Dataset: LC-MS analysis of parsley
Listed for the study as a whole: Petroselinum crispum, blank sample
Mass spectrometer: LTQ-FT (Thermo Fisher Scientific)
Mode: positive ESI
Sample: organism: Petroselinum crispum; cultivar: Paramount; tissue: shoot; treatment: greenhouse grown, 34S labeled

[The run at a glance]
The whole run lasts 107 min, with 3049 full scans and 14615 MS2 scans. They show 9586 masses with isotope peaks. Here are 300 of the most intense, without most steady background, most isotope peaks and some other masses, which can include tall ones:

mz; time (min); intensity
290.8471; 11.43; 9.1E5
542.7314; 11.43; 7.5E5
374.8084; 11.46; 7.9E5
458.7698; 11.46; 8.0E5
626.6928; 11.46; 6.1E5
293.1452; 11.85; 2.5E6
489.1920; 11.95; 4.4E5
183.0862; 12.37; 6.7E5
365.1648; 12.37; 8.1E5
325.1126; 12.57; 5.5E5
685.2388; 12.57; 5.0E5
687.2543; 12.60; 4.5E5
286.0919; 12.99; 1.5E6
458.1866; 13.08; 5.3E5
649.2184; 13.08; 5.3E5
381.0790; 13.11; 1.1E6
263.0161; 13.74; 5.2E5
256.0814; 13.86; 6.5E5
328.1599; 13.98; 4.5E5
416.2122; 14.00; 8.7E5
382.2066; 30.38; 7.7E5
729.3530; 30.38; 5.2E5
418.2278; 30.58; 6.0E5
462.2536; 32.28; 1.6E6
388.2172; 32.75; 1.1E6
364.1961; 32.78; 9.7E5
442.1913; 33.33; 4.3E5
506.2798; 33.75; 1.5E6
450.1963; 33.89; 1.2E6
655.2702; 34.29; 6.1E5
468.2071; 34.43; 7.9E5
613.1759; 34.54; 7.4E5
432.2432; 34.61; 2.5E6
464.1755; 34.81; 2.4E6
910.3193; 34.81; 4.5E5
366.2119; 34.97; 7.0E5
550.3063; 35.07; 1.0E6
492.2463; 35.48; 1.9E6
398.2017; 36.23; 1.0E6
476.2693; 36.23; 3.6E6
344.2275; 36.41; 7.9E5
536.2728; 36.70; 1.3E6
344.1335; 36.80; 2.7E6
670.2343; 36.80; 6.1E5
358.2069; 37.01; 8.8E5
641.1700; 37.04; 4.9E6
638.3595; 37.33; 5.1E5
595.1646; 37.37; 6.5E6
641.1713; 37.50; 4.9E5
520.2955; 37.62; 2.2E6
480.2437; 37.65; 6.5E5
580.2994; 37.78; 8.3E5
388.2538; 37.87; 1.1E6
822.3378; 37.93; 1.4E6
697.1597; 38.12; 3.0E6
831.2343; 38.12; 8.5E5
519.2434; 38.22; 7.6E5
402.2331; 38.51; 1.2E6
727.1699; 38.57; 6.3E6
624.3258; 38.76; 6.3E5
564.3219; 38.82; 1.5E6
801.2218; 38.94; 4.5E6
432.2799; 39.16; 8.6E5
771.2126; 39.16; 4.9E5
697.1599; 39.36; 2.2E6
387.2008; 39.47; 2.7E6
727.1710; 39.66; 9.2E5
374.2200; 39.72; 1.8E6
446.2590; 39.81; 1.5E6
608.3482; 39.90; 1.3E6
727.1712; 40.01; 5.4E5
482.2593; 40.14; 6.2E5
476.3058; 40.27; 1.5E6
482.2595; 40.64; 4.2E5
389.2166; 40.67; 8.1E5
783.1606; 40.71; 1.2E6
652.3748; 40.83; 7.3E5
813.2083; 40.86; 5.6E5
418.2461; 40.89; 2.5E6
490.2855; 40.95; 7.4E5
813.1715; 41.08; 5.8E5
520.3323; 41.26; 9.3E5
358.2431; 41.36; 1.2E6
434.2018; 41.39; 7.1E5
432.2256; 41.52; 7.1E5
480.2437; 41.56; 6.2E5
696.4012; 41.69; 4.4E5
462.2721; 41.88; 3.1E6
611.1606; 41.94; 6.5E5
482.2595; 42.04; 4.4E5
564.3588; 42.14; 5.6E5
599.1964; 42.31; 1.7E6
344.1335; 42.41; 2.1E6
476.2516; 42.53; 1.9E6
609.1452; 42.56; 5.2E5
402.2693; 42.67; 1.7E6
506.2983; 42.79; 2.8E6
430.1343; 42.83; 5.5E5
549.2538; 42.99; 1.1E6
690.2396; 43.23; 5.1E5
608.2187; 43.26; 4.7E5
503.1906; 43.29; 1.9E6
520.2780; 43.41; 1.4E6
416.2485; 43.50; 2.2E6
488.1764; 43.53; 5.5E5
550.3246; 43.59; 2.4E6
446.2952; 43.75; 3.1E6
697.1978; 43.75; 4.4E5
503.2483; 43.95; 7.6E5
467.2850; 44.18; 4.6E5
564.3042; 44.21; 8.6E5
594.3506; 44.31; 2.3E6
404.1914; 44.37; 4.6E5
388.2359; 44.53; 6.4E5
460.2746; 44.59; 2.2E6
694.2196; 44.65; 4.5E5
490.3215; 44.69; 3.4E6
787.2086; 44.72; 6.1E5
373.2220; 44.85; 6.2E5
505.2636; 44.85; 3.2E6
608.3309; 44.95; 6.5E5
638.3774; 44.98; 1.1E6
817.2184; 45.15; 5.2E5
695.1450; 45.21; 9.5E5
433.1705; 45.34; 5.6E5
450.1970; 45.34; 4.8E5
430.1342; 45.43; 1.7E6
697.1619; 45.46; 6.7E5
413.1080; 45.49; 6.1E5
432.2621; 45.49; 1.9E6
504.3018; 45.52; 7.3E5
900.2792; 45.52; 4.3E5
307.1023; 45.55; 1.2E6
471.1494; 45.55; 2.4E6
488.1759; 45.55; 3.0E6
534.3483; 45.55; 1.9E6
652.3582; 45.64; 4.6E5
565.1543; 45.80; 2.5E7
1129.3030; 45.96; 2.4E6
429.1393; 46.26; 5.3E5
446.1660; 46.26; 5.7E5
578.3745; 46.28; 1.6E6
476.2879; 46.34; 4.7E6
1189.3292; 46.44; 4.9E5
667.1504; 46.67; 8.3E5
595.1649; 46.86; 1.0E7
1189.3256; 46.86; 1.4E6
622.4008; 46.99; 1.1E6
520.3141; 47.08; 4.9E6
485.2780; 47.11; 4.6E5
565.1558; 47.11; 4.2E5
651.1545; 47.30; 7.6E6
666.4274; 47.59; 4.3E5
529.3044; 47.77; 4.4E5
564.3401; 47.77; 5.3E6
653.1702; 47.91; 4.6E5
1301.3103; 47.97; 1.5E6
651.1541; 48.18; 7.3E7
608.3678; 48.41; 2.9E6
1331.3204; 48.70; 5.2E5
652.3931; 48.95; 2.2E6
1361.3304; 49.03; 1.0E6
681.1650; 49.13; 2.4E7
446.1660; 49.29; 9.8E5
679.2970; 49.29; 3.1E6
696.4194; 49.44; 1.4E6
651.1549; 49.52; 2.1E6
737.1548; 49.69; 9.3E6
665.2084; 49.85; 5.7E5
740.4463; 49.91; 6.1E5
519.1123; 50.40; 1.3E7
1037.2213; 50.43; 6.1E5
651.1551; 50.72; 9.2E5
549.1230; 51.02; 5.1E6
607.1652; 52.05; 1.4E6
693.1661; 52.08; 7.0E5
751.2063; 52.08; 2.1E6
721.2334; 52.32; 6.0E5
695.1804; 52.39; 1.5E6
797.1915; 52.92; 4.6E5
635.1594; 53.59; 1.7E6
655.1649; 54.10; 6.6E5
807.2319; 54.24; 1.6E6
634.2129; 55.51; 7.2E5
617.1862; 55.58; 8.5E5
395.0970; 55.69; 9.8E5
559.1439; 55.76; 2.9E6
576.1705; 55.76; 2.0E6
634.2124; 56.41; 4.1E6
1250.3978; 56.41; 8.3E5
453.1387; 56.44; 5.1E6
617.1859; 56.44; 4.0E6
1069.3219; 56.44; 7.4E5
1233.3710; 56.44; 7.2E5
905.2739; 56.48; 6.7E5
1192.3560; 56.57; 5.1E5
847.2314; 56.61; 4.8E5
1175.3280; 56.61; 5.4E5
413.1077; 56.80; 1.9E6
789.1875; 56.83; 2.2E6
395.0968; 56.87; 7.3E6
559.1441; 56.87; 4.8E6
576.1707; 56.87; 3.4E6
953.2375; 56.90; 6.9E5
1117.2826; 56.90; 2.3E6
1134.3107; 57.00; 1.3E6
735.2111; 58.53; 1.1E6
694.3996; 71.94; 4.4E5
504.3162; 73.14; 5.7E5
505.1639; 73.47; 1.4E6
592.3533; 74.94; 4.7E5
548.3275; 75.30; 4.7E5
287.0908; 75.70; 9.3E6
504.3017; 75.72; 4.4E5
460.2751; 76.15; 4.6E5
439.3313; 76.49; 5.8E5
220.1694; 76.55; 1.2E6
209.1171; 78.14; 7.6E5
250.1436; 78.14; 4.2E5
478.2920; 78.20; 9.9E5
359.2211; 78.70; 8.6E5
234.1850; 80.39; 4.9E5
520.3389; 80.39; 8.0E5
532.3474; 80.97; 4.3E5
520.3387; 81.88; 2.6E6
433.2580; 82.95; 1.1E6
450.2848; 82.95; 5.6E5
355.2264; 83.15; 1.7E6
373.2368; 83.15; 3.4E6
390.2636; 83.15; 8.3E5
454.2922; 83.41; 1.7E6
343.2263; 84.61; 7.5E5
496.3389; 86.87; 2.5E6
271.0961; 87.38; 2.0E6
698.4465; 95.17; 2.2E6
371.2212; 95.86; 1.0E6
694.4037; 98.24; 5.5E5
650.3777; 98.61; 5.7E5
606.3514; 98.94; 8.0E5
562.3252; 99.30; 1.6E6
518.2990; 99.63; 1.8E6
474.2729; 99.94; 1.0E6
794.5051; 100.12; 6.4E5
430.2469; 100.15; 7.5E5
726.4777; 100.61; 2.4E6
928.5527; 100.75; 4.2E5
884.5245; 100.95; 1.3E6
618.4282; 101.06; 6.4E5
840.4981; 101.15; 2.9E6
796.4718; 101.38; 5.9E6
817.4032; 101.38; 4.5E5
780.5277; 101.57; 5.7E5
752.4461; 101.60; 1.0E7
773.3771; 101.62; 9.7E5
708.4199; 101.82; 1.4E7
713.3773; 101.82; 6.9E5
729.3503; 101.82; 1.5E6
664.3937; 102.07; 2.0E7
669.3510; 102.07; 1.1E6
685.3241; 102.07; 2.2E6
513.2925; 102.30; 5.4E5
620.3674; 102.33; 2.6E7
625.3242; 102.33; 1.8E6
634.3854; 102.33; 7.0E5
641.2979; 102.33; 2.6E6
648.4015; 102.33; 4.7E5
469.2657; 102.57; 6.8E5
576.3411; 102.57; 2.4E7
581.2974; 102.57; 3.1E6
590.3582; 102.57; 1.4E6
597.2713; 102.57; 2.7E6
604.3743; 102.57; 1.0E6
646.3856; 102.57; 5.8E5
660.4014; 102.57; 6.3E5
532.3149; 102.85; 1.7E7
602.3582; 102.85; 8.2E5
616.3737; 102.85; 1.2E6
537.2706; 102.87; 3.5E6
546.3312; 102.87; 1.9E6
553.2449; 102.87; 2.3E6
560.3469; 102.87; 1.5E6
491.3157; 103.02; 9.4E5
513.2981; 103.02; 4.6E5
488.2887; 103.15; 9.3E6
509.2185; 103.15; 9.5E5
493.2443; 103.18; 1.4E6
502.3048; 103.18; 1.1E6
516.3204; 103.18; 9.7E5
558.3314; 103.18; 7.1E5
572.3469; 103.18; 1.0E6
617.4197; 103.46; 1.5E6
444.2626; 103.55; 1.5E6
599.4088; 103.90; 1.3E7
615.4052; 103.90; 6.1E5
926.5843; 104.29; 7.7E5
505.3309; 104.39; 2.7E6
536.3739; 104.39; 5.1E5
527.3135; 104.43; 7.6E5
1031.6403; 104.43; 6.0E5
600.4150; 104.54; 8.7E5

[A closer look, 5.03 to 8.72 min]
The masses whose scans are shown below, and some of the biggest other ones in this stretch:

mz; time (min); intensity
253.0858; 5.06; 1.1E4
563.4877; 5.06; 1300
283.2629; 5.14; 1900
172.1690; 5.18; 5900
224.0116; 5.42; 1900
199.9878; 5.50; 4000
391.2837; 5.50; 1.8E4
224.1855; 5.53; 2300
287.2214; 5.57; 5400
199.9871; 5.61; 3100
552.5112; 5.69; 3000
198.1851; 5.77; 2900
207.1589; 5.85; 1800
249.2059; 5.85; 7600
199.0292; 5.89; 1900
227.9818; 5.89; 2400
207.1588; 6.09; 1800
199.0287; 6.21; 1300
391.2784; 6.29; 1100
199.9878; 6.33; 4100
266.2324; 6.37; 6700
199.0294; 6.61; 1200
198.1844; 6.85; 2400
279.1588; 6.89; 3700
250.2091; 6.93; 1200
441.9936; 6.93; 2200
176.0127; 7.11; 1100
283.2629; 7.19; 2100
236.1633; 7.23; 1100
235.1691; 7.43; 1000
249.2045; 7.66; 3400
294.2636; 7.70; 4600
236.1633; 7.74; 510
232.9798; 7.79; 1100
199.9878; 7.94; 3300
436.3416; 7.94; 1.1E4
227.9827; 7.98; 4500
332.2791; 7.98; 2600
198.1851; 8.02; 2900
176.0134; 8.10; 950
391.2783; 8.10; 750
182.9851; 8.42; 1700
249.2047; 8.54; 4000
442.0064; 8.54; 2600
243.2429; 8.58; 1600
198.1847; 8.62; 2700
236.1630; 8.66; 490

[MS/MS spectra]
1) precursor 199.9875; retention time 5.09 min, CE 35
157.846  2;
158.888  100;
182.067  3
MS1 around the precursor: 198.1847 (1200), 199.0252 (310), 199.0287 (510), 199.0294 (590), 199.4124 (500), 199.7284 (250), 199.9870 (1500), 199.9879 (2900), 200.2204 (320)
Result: Reads as inorganic or metal-containing ion.

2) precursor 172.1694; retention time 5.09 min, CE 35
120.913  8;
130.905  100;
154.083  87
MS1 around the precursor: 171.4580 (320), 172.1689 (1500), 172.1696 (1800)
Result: Ion formula probably C10H22NO+. Much of the strong signal is not assigned to this ion.

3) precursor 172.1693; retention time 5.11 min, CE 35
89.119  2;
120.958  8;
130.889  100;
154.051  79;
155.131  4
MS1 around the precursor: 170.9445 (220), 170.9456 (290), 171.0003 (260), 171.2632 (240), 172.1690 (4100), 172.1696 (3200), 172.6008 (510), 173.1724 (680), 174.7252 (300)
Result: Ion formula probably C10H22NO+. This scan alone may not settle the call. Much of the strong signal is not assigned to this ion.

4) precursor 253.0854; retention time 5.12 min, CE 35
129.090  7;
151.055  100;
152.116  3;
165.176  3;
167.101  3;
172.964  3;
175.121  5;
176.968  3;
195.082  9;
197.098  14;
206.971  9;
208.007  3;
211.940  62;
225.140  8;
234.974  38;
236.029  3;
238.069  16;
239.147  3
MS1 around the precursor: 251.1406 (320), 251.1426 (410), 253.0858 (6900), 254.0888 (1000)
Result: Ion formula probably C16H13O3+.

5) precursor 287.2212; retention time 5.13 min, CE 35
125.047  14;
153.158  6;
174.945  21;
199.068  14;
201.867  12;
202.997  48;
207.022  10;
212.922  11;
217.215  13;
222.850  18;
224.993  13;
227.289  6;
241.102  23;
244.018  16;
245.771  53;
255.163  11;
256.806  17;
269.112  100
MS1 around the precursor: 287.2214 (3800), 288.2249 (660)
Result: Ion formula probably C16H31O4+. Much of the strong signal is not assigned to this ion.

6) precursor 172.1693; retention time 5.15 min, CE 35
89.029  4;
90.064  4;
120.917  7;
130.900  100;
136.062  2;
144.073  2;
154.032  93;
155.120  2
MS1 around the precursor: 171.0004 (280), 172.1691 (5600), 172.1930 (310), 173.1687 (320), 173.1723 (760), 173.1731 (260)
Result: Ion formula probably C10H22NO+. Much of the strong signal is not assigned to this ion.

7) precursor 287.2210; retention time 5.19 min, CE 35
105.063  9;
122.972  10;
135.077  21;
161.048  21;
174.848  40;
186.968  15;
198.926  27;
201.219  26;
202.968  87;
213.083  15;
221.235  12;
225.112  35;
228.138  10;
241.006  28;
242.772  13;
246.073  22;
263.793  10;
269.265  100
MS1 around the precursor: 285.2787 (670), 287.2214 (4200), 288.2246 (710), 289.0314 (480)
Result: Ion formula probably C16H31O4+. This scan alone may not settle the call. Much of the strong signal is not assigned to this ion.

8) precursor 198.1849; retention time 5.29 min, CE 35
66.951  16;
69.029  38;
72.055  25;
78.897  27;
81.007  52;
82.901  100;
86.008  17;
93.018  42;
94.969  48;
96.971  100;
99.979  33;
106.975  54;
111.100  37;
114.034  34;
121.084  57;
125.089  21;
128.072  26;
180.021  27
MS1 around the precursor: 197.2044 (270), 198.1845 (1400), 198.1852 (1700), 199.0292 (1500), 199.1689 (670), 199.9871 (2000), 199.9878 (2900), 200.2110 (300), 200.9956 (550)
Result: Ion formula probably C12H24NO+. Much of the strong signal is not assigned to this ion.

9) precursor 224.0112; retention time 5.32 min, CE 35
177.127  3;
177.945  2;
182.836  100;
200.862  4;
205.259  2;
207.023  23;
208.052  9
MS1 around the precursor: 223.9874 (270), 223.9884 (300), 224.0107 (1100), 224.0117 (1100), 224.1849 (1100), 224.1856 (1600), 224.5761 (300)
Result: Reads as inorganic or metal-containing ion. This scan alone may not settle the call. The spectrum may be mixed.

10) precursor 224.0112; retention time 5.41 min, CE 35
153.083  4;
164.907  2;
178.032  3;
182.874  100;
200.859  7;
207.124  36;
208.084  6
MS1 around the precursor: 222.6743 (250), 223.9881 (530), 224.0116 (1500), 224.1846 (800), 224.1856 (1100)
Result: Reads as inorganic or metal-containing ion. This scan alone may not settle the call. The spectrum may be mixed.

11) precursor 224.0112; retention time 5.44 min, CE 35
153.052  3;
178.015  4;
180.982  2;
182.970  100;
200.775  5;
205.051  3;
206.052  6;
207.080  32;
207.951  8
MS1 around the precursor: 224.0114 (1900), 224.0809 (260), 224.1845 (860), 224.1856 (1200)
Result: Reads as inorganic or metal-containing ion. This scan alone may not settle the call. The spectrum may be mixed.

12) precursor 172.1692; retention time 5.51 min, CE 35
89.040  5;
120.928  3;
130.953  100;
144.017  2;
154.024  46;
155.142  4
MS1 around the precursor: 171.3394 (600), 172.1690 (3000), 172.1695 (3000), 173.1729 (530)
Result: Ion formula probably C10H22NO+. This scan alone may not settle the call. Much of the strong signal is not assigned to this ion.

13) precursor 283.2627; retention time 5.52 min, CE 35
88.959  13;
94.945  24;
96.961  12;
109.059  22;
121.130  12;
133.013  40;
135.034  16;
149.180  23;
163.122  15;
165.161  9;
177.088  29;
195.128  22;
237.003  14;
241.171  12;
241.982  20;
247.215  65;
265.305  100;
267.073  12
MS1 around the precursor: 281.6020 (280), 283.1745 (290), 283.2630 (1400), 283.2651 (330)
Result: Ion formula probably C18H35O2+. Much of the strong signal is not assigned to this ion.

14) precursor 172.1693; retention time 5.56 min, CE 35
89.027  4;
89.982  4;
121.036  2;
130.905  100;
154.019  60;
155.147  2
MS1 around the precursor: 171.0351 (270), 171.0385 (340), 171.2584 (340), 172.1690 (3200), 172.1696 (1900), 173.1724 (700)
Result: Ion formula probably C10H22NO+. This scan alone may not settle the call. Much of the strong signal is not assigned to this ion.

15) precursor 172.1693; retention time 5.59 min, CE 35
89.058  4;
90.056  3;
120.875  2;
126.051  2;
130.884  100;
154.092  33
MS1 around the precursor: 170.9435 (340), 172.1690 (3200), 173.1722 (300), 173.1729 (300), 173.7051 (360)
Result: Ion formula probably C10H22NO+. Much of the strong signal is not assigned to this ion.

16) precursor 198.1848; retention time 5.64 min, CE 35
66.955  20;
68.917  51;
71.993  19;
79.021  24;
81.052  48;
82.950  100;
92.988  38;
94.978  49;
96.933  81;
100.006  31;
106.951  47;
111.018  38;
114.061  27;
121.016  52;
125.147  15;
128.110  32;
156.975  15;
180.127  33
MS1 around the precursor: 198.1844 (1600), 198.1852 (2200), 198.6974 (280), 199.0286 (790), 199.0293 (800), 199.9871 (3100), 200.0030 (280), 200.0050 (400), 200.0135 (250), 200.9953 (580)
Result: Ion formula C12H24NO+; adduct and structure open. This scan alone may not settle the call. Much of the strong signal is not assigned to this ion.

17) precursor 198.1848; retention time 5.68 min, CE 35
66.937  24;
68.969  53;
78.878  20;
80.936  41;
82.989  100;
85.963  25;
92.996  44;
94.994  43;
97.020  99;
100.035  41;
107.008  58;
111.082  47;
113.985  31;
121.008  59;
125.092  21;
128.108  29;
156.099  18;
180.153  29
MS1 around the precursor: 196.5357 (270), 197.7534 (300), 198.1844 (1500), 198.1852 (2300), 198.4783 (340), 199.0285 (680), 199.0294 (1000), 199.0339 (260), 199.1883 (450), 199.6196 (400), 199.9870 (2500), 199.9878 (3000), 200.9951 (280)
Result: Ion formula probably C12H24NO+. Much of the strong signal is not assigned to this ion. The spectrum may be mixed.

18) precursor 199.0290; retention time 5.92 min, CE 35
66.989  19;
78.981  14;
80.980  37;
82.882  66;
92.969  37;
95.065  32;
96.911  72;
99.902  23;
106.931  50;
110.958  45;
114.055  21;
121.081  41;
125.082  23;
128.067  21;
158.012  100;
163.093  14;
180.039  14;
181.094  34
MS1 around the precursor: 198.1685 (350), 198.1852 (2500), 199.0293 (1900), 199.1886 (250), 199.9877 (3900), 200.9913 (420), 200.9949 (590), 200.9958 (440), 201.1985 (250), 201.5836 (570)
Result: Unassigned.

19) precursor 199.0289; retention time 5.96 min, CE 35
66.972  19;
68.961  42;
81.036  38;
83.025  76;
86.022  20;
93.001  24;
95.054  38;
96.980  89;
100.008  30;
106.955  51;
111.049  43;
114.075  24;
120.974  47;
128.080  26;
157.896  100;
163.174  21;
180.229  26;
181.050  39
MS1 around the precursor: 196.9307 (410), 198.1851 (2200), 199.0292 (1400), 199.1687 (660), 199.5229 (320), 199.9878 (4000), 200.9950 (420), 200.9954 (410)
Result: Unknown.

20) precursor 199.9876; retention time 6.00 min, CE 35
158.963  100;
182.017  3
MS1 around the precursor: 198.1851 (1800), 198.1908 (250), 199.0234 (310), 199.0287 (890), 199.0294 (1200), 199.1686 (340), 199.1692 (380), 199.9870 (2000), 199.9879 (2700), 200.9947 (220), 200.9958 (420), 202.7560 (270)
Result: Reads as inorganic or metal-containing ion.

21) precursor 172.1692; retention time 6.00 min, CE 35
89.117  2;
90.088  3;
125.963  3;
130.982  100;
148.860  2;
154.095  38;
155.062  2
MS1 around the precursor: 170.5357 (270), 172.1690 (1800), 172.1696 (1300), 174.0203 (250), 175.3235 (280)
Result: Ion formula probably C10H22NO+. This scan alone may not settle the call. Much of the strong signal is not assigned to this ion.

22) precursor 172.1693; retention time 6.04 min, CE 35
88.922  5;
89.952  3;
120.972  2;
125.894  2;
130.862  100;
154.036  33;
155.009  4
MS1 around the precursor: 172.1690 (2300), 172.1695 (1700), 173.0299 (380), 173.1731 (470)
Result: Ion formula probably C10H22NO+. Much of the strong signal is not assigned to this ion.

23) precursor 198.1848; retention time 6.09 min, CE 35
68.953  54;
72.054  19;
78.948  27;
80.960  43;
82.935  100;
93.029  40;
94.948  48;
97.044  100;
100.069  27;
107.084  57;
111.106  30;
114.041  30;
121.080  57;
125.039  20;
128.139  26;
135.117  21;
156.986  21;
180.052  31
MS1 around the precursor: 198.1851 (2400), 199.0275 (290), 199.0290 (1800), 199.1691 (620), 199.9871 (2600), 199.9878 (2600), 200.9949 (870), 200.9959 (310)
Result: Ion formula probably C12H24NO+. This scan alone may not settle the call. Much of the strong signal is not assigned to this ion.

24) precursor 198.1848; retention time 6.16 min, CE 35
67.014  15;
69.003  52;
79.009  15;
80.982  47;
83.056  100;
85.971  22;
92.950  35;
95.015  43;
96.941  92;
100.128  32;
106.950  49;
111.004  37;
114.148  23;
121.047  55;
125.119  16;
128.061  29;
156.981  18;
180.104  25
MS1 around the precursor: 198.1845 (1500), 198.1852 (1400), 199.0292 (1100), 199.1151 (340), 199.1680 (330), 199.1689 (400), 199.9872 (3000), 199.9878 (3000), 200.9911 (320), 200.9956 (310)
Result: Ion formula probably C12H24NO+. This scan alone may not settle the call. Much of the strong signal is not assigned to this ion.

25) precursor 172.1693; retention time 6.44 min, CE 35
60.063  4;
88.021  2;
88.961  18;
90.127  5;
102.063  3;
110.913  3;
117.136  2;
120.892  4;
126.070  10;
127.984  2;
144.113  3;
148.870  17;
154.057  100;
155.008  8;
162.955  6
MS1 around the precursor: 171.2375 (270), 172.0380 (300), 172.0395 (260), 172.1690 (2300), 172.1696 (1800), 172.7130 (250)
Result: Ion formula probably C10H22NO+. Much of the strong signal is not assigned to this ion. The spectrum may be mixed.

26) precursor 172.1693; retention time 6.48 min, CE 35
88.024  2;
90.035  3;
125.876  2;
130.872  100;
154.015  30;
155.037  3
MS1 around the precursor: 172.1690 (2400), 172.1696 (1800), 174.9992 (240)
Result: Ion formula probably C10H22NO+. This scan alone may not settle the call. Much of the strong signal is not assigned to this ion.

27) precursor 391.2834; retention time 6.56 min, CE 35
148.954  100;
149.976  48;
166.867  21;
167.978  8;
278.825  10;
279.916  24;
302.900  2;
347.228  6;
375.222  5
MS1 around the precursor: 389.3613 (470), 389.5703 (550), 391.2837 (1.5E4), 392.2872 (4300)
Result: Ion formula probably C24H39O4+. Possibly formed in the source. Much of the strong signal is not assigned to this ion.

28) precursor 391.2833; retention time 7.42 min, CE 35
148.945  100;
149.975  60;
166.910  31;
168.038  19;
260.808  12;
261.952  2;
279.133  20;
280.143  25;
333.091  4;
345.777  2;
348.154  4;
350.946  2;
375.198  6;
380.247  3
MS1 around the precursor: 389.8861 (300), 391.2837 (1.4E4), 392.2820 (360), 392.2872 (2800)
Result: Ion formula probably C24H39O4+. Possibly formed in the source. Much of the strong signal is not assigned to this ion.

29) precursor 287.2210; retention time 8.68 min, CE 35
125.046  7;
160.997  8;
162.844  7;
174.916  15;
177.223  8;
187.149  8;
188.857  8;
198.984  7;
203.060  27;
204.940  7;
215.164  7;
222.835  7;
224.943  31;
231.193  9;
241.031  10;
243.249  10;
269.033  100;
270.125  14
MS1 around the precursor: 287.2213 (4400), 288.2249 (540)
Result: Ion formula probably C16H31O4+. Much of the strong signal is not assigned to this ion.

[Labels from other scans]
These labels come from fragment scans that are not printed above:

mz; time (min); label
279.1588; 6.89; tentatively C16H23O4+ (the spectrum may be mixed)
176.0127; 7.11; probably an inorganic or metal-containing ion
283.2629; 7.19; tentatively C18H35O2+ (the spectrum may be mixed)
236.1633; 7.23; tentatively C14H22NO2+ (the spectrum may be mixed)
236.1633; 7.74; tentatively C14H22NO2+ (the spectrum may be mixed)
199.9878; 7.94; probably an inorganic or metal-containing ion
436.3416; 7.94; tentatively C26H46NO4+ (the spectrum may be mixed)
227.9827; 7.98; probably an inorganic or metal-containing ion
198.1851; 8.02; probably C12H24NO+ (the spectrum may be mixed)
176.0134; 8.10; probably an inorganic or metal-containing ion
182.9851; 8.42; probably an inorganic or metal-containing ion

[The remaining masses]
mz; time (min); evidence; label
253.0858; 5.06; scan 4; tentatively C16H13O3+
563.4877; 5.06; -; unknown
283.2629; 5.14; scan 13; tentatively C18H35O2+ (the spectrum may be mixed)
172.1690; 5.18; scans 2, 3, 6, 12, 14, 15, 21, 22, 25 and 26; tentatively C10H22NO+ (the spectrum may be mixed)
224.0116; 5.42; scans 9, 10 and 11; probably an inorganic or metal-containing ion
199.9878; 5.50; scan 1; probably an inorganic or metal-containing ion
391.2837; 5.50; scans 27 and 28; tentatively C24H39O4+ (the spectrum may be mixed)
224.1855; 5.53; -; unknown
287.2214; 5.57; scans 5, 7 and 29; tentatively C16H31O4+ (the spectrum may be mixed)
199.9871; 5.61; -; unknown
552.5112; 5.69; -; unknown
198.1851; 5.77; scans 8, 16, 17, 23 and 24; tentatively C12H24NO+ (the spectrum may be mixed)
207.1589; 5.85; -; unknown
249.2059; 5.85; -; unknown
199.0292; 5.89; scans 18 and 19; unknown
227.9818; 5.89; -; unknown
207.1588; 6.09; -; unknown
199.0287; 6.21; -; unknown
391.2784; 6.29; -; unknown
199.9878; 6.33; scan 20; probably an inorganic or metal-containing ion
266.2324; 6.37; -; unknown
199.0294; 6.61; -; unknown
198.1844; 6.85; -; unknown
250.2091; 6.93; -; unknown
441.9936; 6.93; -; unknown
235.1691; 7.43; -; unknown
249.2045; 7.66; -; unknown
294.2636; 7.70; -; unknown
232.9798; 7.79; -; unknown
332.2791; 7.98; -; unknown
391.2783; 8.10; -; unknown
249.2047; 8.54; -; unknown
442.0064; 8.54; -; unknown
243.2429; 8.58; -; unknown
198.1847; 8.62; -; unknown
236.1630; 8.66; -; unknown